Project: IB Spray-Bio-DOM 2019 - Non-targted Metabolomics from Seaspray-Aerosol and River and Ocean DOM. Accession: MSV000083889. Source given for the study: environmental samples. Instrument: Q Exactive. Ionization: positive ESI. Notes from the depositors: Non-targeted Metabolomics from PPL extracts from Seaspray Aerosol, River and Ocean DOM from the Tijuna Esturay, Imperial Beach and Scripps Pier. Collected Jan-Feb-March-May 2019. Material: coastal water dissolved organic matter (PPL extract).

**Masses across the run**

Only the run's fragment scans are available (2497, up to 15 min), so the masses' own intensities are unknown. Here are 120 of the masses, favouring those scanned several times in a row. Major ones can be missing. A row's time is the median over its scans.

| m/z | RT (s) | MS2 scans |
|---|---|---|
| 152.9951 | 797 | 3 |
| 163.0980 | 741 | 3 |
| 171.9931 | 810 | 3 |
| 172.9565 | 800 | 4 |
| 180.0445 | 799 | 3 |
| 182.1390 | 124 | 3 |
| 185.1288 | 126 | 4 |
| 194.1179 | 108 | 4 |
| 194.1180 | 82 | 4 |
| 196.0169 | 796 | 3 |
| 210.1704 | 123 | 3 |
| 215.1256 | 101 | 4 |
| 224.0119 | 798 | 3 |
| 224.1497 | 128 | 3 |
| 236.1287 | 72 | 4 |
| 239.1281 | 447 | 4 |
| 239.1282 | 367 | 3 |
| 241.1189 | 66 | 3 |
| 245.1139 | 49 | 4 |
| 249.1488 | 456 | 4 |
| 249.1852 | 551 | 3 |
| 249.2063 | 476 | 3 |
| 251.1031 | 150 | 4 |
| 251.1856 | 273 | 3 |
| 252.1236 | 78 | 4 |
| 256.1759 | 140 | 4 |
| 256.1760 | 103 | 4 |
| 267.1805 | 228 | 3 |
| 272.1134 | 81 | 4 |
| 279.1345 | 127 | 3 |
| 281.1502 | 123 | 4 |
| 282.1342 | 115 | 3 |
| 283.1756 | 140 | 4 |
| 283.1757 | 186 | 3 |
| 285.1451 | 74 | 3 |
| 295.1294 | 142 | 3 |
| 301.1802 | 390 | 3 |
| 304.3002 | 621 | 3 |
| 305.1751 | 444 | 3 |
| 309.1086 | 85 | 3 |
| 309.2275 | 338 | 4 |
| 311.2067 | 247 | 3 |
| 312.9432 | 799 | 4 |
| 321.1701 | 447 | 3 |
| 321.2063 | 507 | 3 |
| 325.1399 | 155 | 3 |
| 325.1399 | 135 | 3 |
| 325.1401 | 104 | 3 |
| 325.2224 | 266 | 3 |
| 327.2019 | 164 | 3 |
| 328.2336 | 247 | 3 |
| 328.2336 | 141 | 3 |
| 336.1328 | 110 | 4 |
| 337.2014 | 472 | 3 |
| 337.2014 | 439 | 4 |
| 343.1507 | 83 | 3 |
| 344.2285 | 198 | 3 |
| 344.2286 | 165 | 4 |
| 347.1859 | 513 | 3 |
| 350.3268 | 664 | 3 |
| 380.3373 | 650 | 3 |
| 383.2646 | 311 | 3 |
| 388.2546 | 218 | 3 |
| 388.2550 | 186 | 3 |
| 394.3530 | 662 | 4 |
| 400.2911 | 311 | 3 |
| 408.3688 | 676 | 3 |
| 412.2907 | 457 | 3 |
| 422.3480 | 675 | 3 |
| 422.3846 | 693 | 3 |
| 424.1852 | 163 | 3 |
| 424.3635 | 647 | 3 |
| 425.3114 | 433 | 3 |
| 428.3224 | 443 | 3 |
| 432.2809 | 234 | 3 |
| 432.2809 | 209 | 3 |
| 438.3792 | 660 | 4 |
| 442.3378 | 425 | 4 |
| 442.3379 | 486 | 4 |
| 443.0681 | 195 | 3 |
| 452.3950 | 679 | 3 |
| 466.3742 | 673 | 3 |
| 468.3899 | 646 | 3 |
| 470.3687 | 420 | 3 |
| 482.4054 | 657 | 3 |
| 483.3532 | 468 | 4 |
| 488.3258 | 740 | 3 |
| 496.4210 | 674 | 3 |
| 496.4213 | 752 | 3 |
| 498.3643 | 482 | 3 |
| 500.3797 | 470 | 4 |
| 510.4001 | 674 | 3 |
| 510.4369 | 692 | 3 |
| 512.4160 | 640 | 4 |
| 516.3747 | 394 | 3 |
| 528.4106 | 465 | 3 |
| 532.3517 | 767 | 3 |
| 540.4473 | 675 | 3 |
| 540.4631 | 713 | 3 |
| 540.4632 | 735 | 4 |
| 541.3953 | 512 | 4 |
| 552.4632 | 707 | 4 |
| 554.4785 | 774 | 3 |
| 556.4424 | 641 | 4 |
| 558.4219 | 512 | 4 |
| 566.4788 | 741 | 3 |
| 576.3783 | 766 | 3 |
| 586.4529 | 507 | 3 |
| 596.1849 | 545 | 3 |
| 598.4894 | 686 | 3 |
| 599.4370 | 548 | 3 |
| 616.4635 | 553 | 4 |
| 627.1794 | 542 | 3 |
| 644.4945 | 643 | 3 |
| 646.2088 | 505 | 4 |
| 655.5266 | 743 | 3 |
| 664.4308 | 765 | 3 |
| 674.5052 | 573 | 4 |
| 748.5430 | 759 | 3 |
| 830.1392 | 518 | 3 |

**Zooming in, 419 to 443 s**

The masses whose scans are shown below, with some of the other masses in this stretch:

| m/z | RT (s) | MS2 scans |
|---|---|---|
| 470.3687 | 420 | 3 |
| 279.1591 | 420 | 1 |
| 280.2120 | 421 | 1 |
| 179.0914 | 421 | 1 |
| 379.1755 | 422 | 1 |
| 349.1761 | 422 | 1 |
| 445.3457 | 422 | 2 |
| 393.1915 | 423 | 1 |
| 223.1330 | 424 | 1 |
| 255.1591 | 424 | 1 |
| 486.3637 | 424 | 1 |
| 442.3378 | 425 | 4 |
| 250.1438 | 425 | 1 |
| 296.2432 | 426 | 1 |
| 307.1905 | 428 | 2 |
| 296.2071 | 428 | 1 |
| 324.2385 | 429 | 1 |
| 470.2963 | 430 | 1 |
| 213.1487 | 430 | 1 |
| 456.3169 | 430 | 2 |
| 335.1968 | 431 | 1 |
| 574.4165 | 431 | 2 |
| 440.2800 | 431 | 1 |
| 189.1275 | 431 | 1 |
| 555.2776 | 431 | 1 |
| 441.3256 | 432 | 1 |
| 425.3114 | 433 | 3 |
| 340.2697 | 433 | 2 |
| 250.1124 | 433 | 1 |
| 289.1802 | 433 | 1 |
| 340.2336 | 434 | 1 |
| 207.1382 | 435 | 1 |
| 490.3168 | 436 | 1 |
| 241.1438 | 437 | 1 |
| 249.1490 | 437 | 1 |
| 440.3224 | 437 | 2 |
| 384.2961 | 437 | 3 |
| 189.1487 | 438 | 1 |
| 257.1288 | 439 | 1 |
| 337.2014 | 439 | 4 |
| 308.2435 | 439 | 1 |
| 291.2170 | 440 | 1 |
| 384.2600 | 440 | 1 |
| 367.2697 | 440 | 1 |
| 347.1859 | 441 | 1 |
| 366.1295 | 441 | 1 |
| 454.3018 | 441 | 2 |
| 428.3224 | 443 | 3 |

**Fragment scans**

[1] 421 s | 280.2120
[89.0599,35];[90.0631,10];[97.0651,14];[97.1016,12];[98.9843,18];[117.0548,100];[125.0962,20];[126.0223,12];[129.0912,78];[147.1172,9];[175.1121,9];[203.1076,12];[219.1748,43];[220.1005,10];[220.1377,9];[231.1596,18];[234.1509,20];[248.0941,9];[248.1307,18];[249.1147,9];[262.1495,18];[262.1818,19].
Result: Ion C13H30NO5+, likely [M+NH4]+ of C13H26O5; structure open.
Annotated peaks: 231.1596: C12H23O4+ | 147.1172: C11H15+ | 129.0912: C7H13O2+ | 125.0962: C8H13O+ | 117.0548: C5H9O3+ | 97.1016: C7H13+ | 97.0651: C6H9O+ | 89.0599: C4H9O2+ (loss of C9H21NO3)

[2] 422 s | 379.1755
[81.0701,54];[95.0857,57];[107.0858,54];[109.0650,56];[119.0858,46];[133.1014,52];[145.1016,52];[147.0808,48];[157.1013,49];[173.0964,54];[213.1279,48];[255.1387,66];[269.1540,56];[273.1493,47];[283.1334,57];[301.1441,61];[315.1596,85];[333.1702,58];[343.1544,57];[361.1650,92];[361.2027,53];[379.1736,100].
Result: Ion C20H27O7+, likely [M+H]+ of C20H26O7; structure open.
Annotated peaks: 379.1736: precursor | 361.1650: C20H25O6+ (loss of H2O) | 343.1544: C20H23O5+ (loss of 2 H2O) | 333.1702: C19H25O5+ (loss of CH2O2) | 315.1596: C19H23O4+ (loss of CH2O2 + H2O) | 301.1441: C18H21O4+ (loss of C2H6O3) | 283.1334: C18H19O3+ | 273.1493: C17H21O3+ (loss of C3H6O4) | 269.1540: C18H21O2+ (loss of C2H6O5) | 255.1387: C17H19O2+ (loss of C3H8O5) | 213.1279: C15H17O+ (loss of C5H10O6) | 173.0964: C12H13O+ | 157.1013: C12H13+ | 147.0808: C10H11O+ | 145.1016: C11H13+ | 133.1014: C10H13+ | 119.0858: C9H11+ | 109.0650: C7H9O+ | 107.0858: C8H11+ | 95.0857: C7H11+ | 81.0701: C6H9+

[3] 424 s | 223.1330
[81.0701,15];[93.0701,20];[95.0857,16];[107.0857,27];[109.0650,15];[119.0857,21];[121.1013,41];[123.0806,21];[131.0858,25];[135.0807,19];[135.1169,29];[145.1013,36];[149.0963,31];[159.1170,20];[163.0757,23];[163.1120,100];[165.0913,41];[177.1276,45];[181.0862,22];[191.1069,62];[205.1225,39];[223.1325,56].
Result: Ion formula C13H19O3+; adduct and structure open. This scan alone may not settle the call.
Annotated peaks: 223.1325: precursor | 205.1225: C13H17O2+ (loss of H2O) | 191.1069: C12H15O2+ (loss of CH4O) | 181.0862: C10H13O3+ (loss of C3H6) | 177.1276: C12H17O+ (loss of CH2O2) | 165.0913: C10H13O2+ (loss of C3H6O) | 163.1120: C11H15O+ (loss of C2H4O2) | 163.0757: C10H11O2+ (loss of C3H8O) | 159.1170: C12H15+ (loss of CH2O2 + H2O) | 149.0963: C10H13O+ (loss of C3H6O2) | 145.1013: C11H13+ (loss of C2H6O3) | 135.1169: C10H15+ (loss of C3H4O3) | 135.0807: C9H11O+ (loss of C4H8O2) | 131.0858: C10H11+ (loss of C3H8O3) | 123.0806: C8H11O+ (loss of C5H8O2) | 121.1013: C9H13+ (loss of C4H6O3) | 119.0857: C9H11+ (loss of C4H8O3) | 109.0650: C7H9O+ (loss of C6H10O2) | 107.0857: C8H11+ (loss of C5H8O3) | 95.0857: C7H11+ (loss of C6H8O3) | 93.0701: C7H9+ (loss of C6H10O3) | 81.0701: C6H9+ (loss of C7H10O3)

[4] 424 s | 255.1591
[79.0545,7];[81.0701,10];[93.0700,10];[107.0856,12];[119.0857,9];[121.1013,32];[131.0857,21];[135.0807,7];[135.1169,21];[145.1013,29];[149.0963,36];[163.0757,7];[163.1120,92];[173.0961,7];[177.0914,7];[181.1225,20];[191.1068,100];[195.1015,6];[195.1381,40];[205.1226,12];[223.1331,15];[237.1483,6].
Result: Ion formula C14H23O4+; adduct and structure open.
Annotated peaks: 237.1483: C14H21O3+ (loss of H2O) | 223.1331: C13H19O3+ (loss of CH4O) | 205.1226: C13H17O2+ | 195.1381: C12H19O2+ (loss of C2H4O2) | 195.1015: C11H15O3+ (loss of C3H8O) | 191.1068: C12H15O2+ | 181.1225: C11H17O2+ (loss of C3H6O2) | 177.0914: C11H13O2+ | 173.0961: C12H13O+ | 163.1120: C11H15O+ (loss of C3H8O3) | 149.0963: C10H13O+ (loss of C4H10O3) | 145.1013: C11H13+ | 135.1169: C10H15+ (loss of C4H8O4) | 135.0807: C9H11O+ (loss of C5H12O3) | 131.0857: C10H11+ | 121.1013: C9H13+ (loss of C5H10O4) | 119.0857: C9H11+ (loss of C5H12O4) | 107.0856: C8H11+ (loss of C6H12O4) | 93.0700: C7H9+ (loss of C7H14O4) | 81.0701: C6H9+ (loss of C8H14O4) | 79.0545: C6H7+ (loss of C8H16O4)

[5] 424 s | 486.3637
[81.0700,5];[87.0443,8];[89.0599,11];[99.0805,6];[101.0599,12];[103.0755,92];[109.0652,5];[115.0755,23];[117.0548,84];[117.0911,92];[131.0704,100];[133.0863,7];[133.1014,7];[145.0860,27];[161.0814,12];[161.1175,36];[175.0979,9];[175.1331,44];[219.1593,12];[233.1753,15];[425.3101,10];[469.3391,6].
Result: Ion C23H52NO9+, likely [M+NH4]+ of C23H48O9; structure open.
Annotated peaks: 469.3391: C23H49O9+ (loss of NH3) | 233.1753: C12H25O4+ | 219.1593: C11H23O4+ | 175.1331: C9H19O3+ | 161.1175: C8H17O3+ | 161.0814: C7H13O4+ | 145.0860: C7H13O3+ | 133.1014: C10H13+ | 133.0863: C6H13O3+ | 131.0704: C6H11O3+ | 117.0911: C6H13O2+ | 117.0548: C5H9O3+ | 115.0755: C6H11O2+ | 109.0652: C7H9O+ | 103.0755: C5H11O2+ | 101.0599: C5H9O2+ | 99.0805: C6H11O+ | 89.0599: C4H9O2+ | 87.0443: C4H7O2+ | 81.0700: C6H9+

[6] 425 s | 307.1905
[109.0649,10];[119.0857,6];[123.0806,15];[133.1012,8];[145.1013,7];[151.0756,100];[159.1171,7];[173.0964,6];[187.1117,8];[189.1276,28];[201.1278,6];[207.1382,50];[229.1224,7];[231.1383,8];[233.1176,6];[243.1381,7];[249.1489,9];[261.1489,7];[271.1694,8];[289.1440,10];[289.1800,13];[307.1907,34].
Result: Ion formula C18H27O4+; adduct and structure open.
Annotated peaks: 307.1907: precursor | 289.1800: C18H25O3+ (loss of H2O) | 271.1694: C18H23O2+ (loss of 2 H2O) | 261.1489: C16H21O3+ (loss of C2H6O) | 249.1489: C15H21O3+ (loss of C3H6O) | 243.1381: C16H19O2+ | 233.1176: C14H17O3+ (loss of C4H10O) | 231.1383: C15H19O2+ (loss of C3H8O2) | 229.1224: C15H17O2+ | 207.1382: C13H19O2+ (loss of C5H8O2) | 201.1278: C14H17O+ (loss of C4H10O3) | 189.1276: C13H17O+ (loss of C5H10O3) | 187.1117: C13H15O+ (loss of C5H12O3) | 173.0964: C12H13O+ (loss of C6H14O3) | 159.1171: C12H15+ (loss of C6H12O4) | 151.0756: C9H11O2+ (loss of C9H16O2) | 145.1013: C11H13+ (loss of C7H14O4) | 133.1012: C10H13+ (loss of C8H14O4) | 123.0806: C8H11O+ (loss of C10H16O3) | 119.0857: C9H11+ (loss of C9H16O4) | 109.0649: C7H9O+ (loss of C11H18O3)

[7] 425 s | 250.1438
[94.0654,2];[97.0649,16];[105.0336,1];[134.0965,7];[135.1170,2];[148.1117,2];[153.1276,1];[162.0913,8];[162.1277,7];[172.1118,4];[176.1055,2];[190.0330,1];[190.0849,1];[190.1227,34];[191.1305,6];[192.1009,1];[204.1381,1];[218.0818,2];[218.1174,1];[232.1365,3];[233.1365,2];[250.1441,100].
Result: Ion formula C14H20NO3+; adduct and structure open.
Annotated peaks: 250.1441: precursor | 191.1305: C12H17NO+• | 190.1227: C12H16NO+ (loss of C2H4O2) | 172.1118: C12H14N+ (loss of C2H6O3) | 162.1277: C11H16N+ (loss of C3H4O3) | 162.0913: C10H12NO+ (loss of C4H8O2) | 148.1117: C10H14N+ (loss of C4H6O3) | 135.1170: C10H15+ (loss of C4H5NO3) | 134.0965: C9H12N+ (loss of C5H8O3) | 97.0649: C6H9O+ (loss of C8H11NO2) | 94.0654: C6H8N+ (loss of C8H12O3)

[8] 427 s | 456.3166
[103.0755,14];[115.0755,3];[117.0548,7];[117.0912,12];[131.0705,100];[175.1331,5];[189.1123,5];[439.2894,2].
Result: Ion C21H46NO9+, likely [M+NH4]+ of C21H42O9; structure open.
Annotated peaks: 189.1123: C9H17O4+ | 175.1331: C9H19O3+ | 131.0705: C6H11O3+ | 117.0912: C6H13O2+ | 117.0548: C5H9O3+ | 103.0755: C5H11O2+

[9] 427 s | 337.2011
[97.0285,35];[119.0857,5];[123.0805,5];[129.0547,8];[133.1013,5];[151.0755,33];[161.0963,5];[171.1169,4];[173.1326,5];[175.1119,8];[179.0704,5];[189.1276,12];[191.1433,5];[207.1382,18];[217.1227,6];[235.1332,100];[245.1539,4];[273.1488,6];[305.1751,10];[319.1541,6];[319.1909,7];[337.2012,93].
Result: Ion formula C19H29O5+; adduct and structure open.
Annotated peaks: 337.2012: precursor | 319.1909: C19H27O4+ (loss of H2O) | 305.1751: C18H25O4+ (loss of CH4O) | 273.1488: C17H21O3+ | 245.1539: C16H21O2+ (loss of C3H8O3) | 235.1332: C14H19O3+ (loss of C5H10O2) | 217.1227: C14H17O2+ (loss of C5H12O3) | 207.1382: C13H19O2+ (loss of C6H10O3) | 191.1433: C13H19O+ (loss of C6H10O4) | 189.1276: C13H17O+ (loss of C6H12O4) | 179.0704: C10H11O3+ (loss of C9H18O2) | 175.1119: C12H15O+ (loss of C7H14O4) | 173.1326: C13H17+ (loss of C6H12O5) | 171.1169: C13H15+ (loss of C6H14O5) | 161.0963: C11H13O+ (loss of C8H16O4) | 151.0755: C9H11O2+ (loss of C10H18O3) | 133.1013: C10H13+ | 129.0547: C6H9O3+ | 123.0805: C8H11O+ | 119.0857: C9H11+ | 97.0285: C5H5O2+

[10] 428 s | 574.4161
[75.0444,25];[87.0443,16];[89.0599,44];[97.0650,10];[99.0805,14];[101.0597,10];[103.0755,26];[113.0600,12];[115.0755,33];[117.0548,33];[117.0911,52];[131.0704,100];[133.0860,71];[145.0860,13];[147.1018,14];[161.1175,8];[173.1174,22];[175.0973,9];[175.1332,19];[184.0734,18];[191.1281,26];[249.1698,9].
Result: Ion C27H60NO11+, likely [M+NH4]+ of C27H56O11; structure open.
Annotated peaks: 249.1698: C12H25O5+ | 191.1281: C9H19O4+ | 175.1332: C9H19O3+ | 175.0973: C8H15O4+ | 173.1174: C9H17O3+ | 161.1175: C8H17O3+ | 147.1018: C7H15O3+ | 145.0860: C7H13O3+ | 133.0860: C6H13O3+ | 131.0704: C6H11O3+ | 117.0911: C6H13O2+ | 117.0548: C5H9O3+ | 115.0755: C6H11O2+ | 113.0600: C6H9O2+ | 103.0755: C5H11O2+ | 101.0597: C5H9O2+ | 99.0805: C6H11O+ | 97.0650: C6H9O+ | 89.0599: C4H9O2+ | 87.0443: C4H7O2+ | 75.0444: C3H7O2+

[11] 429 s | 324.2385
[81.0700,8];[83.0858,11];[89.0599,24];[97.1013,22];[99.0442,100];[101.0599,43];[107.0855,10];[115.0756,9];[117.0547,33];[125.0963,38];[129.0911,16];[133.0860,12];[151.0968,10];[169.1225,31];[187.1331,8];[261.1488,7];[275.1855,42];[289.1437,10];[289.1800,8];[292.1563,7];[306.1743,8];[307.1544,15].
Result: Ion C15H34NO6+, likely [M+NH4]+ of C15H30O6; structure open.
Annotated peaks: 275.1855: C14H27O5+ | 169.1225: C10H17O2+ | 151.0968: C6H15O4+ (loss of C9H19NO2) | 133.0860: C6H13O3+ (loss of C9H21NO3) | 129.0911: C7H13O2+ | 125.0963: C8H13O+ | 117.0547: C5H9O3+ | 115.0756: C6H11O2+ | 107.0855: C8H11+ | 101.0599: C5H9O2+ | 99.0442: C5H7O2+ | 97.1013: C7H13+ | 89.0599: C4H9O2+ | 83.0858: C6H11+ | 81.0700: C6H9+
Candidates for C15H30O6 [M+NH4]+, with the chance of each: ethyl 3-[2-[2-(2-butoxyethoxy)ethoxy]ethoxy]propanoate, CCCCOCCOCCOCCOCCC(=O)OCC, p=0.37 | CCCCOC(=O)CCOCCOCCOCCOCC (in silico), p=0.03 | none of these, p=0.60

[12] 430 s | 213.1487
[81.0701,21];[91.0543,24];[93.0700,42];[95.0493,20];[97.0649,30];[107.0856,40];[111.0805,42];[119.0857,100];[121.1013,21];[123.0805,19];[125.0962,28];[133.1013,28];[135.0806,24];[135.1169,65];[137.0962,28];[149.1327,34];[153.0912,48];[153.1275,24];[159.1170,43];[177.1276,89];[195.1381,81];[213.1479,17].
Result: Ion C12H21O3+, likely [M+H]+ of C12H20O3; structure open.
Annotated peaks: 213.1479: precursor | 195.1381: C12H19O2+ (loss of H2O) | 177.1276: C12H17O+ (loss of 2 H2O) | 159.1170: C12H15+ (loss of 3 H2O) | 153.1275: C10H17O+ (loss of C2H4O2) | 153.0912: C9H13O2+ (loss of C3H8O) | 149.1327: C11H17+ (loss of CH2O2 + H2O) | 137.0962: C9H13O+ (loss of C3H8O2) | 135.1169: C10H15+ (loss of C2H6O3) | 135.0806: C9H11O+ | 133.1013: C10H13+ | 125.0962: C8H13O+ (loss of C4H8O2) | 123.0805: C8H11O+ (loss of C4H10O2) | 121.1013: C9H13+ (loss of C3H8O3) | 119.0857: C9H11+ | 111.0805: C7H11O+ (loss of C5H10O2) | 107.0856: C8H11+ (loss of C4H10O3) | 97.0649: C6H9O+ (loss of C6H12O2) | 95.0493: C6H7O+ (loss of C6H14O2) | 93.0700: C7H9+ (loss of C5H12O3) | 91.0543: C7H7+ | 81.0701: C6H9+ (loss of C6H12O3)

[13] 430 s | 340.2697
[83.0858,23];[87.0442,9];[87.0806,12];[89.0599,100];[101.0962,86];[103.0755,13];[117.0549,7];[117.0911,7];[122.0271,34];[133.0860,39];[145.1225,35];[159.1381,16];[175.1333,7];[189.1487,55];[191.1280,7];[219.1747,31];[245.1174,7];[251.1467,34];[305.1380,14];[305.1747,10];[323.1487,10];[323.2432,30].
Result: Ion C16H38NO6+, likely [M+NH4]+ of C16H34O6; structure open.
Annotated peaks: 323.2432: C16H35O6+ (loss of NH3) | 175.1333: C9H19O3+ | 159.1381: C9H19O2+ | 145.1225: C8H17O2+ | 133.0860: C6H13O3+ | 117.0911: C6H13O2+ | 117.0549: C5H9O3+ | 103.0755: C5H11O2+ | 101.0962: C6H13O+ | 89.0599: C4H9O2+ | 87.0806: C5H11O+ | 87.0442: C4H7O2+ | 83.0858: C6H11+

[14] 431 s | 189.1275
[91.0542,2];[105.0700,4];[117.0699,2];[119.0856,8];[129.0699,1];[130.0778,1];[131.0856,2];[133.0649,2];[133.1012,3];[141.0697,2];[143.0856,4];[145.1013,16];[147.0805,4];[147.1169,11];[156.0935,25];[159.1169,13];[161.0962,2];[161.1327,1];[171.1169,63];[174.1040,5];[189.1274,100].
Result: Ion formula C13H17O+; adduct and structure open.
Annotated peaks: 189.1274: precursor | 171.1169: C13H15+ (loss of H2O) | 159.1169: C12H15+ (loss of CH2O) | 156.0935: C12H12+• | 147.1169: C11H15+ (loss of C2H2O) | 147.0805: C10H11O+ (loss of C3H6) | 145.1013: C11H13+ (loss of C2H4O) | 143.0856: C11H11+ (loss of C2H6O) | 133.1012: C10H13+ (loss of C3H4O) | 119.0856: C9H11+ (loss of C4H6O) | 105.0700: C8H9+ (loss of C5H8O)

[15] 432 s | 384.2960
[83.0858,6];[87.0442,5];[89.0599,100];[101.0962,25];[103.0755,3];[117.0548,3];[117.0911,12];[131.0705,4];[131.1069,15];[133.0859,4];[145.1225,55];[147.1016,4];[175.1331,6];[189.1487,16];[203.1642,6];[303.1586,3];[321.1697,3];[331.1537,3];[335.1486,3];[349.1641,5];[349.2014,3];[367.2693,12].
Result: Ion C18H42NO7+, likely [M+NH4]+ of C18H38O7; structure open. Likely class: Organooxygen compounds.
Annotated peaks: 367.2693: C18H39O7+ (loss of NH3) | 203.1642: C11H23O3+ | 189.1487: C10H21O3+ | 175.1331: C9H19O3+ | 147.1016: C7H15O3+ | 145.1225: C8H17O2+ | 131.1069: C7H15O2+ | 131.0705: C6H11O3+ | 117.0911: C6H13O2+ | 101.0962: C6H13O+ | 89.0599: C4H9O2+ | 87.0442: C4H7O2+ | 83.0858: C6H11+

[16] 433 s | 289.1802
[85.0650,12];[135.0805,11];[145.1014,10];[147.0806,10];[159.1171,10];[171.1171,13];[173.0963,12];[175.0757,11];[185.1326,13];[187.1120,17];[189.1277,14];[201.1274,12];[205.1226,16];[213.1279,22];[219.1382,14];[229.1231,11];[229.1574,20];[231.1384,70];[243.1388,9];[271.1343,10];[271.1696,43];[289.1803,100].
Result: Ion formula C18H25O3+; adduct and structure open.
Annotated peaks: 289.1803: precursor | 271.1696: C18H23O2+ (loss of H2O) | 243.1388: C16H19O2+ (loss of C2H6O) | 231.1384: C15H19O2+ (loss of C3H6O) | 229.1231: C15H17O2+ (loss of C3H8O) | 219.1382: C14H19O2+ (loss of C4H6O) | 213.1279: C15H17O+ (loss of C3H8O2) | 205.1226: C13H17O2+ (loss of C5H8O) | 201.1274: C14H17O+ (loss of C4H8O2) | 189.1277: C13H17O+ (loss of C5H8O2) | 187.1120: C13H15O+ (loss of C5H10O2) | 185.1326: C14H17+ (loss of C4H8O3) | 175.0757: C11H11O2+ (loss of C7H14O) | 173.0963: C12H13O+ (loss of C6H12O2) | 171.1171: C13H15+ (loss of C5H10O3) | 159.1171: C12H15+ (loss of C6H10O3) | 147.0806: C10H11O+ (loss of C8H14O2) | 145.1014: C11H13+ (loss of C7H12O3) | 135.0805: C9H11O+ (loss of C9H14O2) | 85.0650: C5H9O+

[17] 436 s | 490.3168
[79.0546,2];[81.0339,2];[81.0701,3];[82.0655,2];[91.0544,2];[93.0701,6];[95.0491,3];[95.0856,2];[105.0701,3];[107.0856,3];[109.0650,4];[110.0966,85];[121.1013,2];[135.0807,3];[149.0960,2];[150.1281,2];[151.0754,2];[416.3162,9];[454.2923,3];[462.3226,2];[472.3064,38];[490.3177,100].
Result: Ion formula C28H44NO6+; adduct and structure open.
Annotated peaks: 490.3177: precursor | 472.3064: C28H42NO5+ (loss of H2O) | 416.3162: C26H42NO3+ (loss of C2H2O3) | 110.0966: C7H12N+ | 109.0650: C7H9O+ | 93.0701: C7H9+

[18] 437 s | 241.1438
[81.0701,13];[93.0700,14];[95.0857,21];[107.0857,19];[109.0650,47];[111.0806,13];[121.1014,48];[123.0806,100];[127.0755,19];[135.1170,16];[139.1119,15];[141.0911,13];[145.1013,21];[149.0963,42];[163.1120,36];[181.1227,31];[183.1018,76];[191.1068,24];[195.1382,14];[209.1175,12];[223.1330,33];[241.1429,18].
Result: Ion formula C13H21O4+; adduct and structure open.
Annotated peaks: 241.1429: precursor | 223.1330: C13H19O3+ (loss of H2O) | 209.1175: C12H17O3+ (loss of CH4O) | 195.1382: C12H19O2+ (loss of CH2O2) | 191.1068: C12H15O2+ | 183.1018: C10H15O3+ (loss of C3H6O) | 181.1227: C11H17O2+ (loss of C2H4O2) | 163.1120: C11H15O+ (loss of C2H6O3) | 149.0963: C10H13O+ (loss of C3H8O3) | 145.1013: C11H13+ | 141.0911: C8H13O2+ (loss of C5H8O2) | 139.1119: C9H15O+ (loss of C4H6O3) | 135.1170: C10H15+ (loss of C3H6O4) | 127.0755: C7H11O2+ (loss of C6H10O2) | 123.0806: C8H11O+ (loss of C5H10O3) | 121.1014: C9H13+ (loss of C4H8O4) | 111.0806: C7H11O+ (loss of C6H10O3) | 109.0650: C7H9O+ (loss of C6H12O3) | 107.0857: C8H11+ (loss of C5H10O4) | 95.0857: C7H11+ (loss of C6H10O4) | 93.0700: C7H9+ (loss of C6H12O4) | 81.0701: C6H9+ (loss of C7H12O4)

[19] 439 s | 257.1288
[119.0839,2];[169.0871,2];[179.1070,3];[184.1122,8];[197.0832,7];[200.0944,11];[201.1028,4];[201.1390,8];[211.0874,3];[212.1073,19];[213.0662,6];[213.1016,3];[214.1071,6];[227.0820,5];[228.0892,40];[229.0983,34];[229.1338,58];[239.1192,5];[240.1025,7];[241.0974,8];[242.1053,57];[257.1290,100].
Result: Ion formula C15H17N2O2+; adduct and structure open.
Annotated peaks: 257.1290: precursor | 242.1053: C14H14N2O2+• | 241.0974: C14H13N2O2+ (loss of CH4) | 240.1025: C15H14NO2+ (loss of NH3) | 239.1192: C15H15N2O+ (loss of H2O) | 229.1338: C14H17N2O+ (loss of CO) | 229.0983: C13H13N2O2+ (loss of C2H4) | 228.0892: C13H12N2O2+• | 227.0820: C13H11N2O2+ (loss of C2H6) | 213.1016: C13H13N2O+ (loss of C2H4O) | 213.0662: C12H9N2O2+ (loss of C3H8) | 212.1073: C14H14NO+ (loss of CH3NO) | 211.0874: C13H11N2O+ (loss of C2H6O) | 201.1390: C13H17N2+ (loss of C2O2) | 201.1028: C12H13N2O+ (loss of C3H4O) | 200.0944: C12H12N2O+• | 197.0832: C13H11NO+• | 184.1122: C13H14N+ (loss of C2H3NO2) | 179.1070: C11H15O2+ (loss of C4H2N2)

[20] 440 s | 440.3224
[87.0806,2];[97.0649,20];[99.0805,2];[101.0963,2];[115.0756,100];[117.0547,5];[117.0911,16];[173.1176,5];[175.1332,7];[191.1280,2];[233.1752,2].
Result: Ion C21H46NO8+, likely [M+NH4]+ of C21H42O8; structure open. Likely class: Organooxygen compounds.
Annotated peaks: 175.1332: C9H19O3+ | 173.1176: C9H17O3+ | 117.0911: C6H13O2+ | 117.0547: C5H9O3+ | 115.0756: C6H11O2+ | 97.0649: C6H9O+
Candidates for C21H42O8 [M+NH4]+, with the chance of each: CC(O)COC(C)COC(C)COC(C)COC(C)COC(C)COCC1CO1 (in silico), p=0.13 | none of these, p=0.87

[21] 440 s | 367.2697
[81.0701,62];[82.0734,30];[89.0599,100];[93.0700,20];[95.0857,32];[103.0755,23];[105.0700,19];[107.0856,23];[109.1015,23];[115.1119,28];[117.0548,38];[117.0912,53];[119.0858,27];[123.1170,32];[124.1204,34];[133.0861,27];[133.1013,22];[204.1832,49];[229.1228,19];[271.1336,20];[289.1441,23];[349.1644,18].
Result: Appears at about the same time as scan 15, and the two masses fit one molecule, C18H38O7, as [M+NH4]+ there and [M+H]+ here. That would make the ion C18H39O7+.
Annotated peaks: 133.1013: C10H13+ | 133.0861: C6H13O3+ | 123.1170: C9H15+ | 119.0858: C9H11+ | 117.0912: C6H13O2+ | 117.0548: C5H9O3+ | 115.1119: C7H15O+ | 109.1015: C8H13+ | 107.0856: C8H11+ | 105.0700: C8H9+ | 103.0755: C5H11O2+ | 95.0857: C7H11+ | 93.0700: C7H9+ | 89.0599: C4H9O2+ | 81.0701: C6H9+

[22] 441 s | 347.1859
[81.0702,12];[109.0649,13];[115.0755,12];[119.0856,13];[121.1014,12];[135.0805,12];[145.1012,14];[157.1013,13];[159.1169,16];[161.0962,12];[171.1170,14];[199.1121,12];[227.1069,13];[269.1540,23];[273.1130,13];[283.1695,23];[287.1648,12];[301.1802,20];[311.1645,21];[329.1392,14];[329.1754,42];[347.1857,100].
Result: Ion formula C20H27O5+; adduct and structure open.
Annotated peaks: 347.1857: precursor | 329.1754: C20H25O4+ (loss of H2O) | 311.1645: C20H23O3+ (loss of 2 H2O) | 301.1802: C19H25O3+ (loss of CH2O2) | 287.1648: C18H23O3+ (loss of C2H4O2) | 283.1695: C19H23O2+ (loss of CH2O2 + H2O) | 273.1130: C16H17O4+ (loss of C4H10O) | 269.1540: C18H21O2+ (loss of C2H6O3) | 227.1069: C15H15O2+ (loss of C5H12O3) | 199.1121: C14H15O+ (loss of C6H12O4) | 171.1170: C13H15+ (loss of C7H12O5) | 161.0962: C11H13O+ (loss of C9H14O4) | 159.1169: C12H15+ (loss of C8H12O5) | 157.1013: C12H13+ (loss of C8H14O5) | 145.1012: C11H13+ | 135.0805: C9H11O+ | 121.1014: C9H13+ | 119.0856: C9H11+ | 115.0755: C6H11O2+ | 109.0649: C7H9O+ | 81.0702: C6H9+

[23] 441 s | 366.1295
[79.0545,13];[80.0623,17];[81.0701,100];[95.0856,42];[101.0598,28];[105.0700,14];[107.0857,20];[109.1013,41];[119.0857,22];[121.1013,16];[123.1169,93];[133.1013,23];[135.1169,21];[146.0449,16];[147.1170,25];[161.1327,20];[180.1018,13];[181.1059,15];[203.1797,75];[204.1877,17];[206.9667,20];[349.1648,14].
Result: By mass alone: 161.1327 C12H17+, 147.1170 C11H15+, 146.0449 C5H8NO4+, 135.1169 C10H15+, 133.1013 C10H13+, 123.1169 C9H15+, 121.1013 C9H13+, 119.0857 C9H11+, 109.1013 C8H13+, 107.0857 C8H11+, 105.0700 C8H9+, 101.0598 C5H9O2+, 95.0856 C7H11+, 81.0701 C6H9+, 79.0545 C6H7+. Tentative formulas, best first: C19H25ClNO2S+, score 0.44. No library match.

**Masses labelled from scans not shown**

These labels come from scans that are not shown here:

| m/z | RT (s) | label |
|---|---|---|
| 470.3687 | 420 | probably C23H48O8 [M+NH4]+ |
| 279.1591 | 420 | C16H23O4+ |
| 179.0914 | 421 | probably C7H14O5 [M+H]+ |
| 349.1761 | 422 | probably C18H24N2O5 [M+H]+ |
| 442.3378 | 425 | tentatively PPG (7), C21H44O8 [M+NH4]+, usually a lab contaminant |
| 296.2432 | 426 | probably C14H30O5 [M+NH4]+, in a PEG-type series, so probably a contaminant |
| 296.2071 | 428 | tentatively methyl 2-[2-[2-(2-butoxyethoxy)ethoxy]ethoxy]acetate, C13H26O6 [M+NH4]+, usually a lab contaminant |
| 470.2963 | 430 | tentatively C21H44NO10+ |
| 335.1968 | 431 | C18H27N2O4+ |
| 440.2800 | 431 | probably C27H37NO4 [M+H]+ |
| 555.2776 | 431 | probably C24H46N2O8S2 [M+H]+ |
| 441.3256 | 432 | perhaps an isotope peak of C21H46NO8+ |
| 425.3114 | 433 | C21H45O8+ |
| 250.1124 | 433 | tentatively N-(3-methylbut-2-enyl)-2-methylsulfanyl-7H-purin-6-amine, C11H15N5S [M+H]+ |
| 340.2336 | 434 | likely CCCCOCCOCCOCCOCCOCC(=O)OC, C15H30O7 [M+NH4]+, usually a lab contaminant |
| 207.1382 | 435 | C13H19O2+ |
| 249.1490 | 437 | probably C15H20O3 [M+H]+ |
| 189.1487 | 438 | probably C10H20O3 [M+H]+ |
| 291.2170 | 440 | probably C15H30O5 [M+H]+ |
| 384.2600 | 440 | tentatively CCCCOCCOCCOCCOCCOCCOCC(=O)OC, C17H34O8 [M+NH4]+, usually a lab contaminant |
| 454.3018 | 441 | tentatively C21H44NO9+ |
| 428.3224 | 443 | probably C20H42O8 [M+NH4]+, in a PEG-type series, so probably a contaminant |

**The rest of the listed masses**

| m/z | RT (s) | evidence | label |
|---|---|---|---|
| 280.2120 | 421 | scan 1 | probably C13H26O5 [M+NH4]+ |
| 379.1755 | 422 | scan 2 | probably C20H26O7 [M+H]+ |
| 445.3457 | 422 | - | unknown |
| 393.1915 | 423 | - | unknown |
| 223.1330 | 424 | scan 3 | probably C13H19O3+ |
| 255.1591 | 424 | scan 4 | C14H23O4+ |
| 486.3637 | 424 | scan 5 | probably C23H48O9 [M+NH4]+ |
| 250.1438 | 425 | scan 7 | C14H20NO3+ |
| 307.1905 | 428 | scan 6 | C18H27O4+ |
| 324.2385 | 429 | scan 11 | probably C15H30O6 [M+NH4]+ |
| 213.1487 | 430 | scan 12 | probably C12H20O3 [M+H]+ |
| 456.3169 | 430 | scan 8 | probably C21H42O9 [M+NH4]+ |
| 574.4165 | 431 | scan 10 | probably C27H56O11 [M+NH4]+ |
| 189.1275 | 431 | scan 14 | C13H17O+ |
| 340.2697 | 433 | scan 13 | probably C16H34O6 [M+NH4]+, in a PEG-type series, so probably a contaminant |
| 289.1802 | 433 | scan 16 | C18H25O3+ |
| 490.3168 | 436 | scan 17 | C28H44NO6+ |
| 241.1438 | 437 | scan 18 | C13H21O4+ |
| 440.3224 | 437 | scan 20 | probably C21H42O8 [M+NH4]+ |
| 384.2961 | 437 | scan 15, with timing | probably [M+NH4]+ of the molecule that gives 367.2697 (C18H38O7) |
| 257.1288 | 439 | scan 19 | C15H17N2O2+ |
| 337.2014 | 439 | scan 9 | C19H29O5+ |
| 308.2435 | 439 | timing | probably [M+NH4]+ of the molecule that gives 291.2170 (C15H30O5) |
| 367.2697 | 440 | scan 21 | probably C18H38O7 [M+H]+ |
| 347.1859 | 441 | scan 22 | C20H27O5+ |
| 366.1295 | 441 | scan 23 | unknown |

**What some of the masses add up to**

- At 440 s, 2 masses probably come from one molecule, C15H30O5: 291.2170 [M+H]+ and 308.2435 [M+NH4]+.
- At 440 s, 2 masses probably come from one molecule, C18H38O7: 367.2697 [M+H]+ and 384.2961 [M+NH4]+.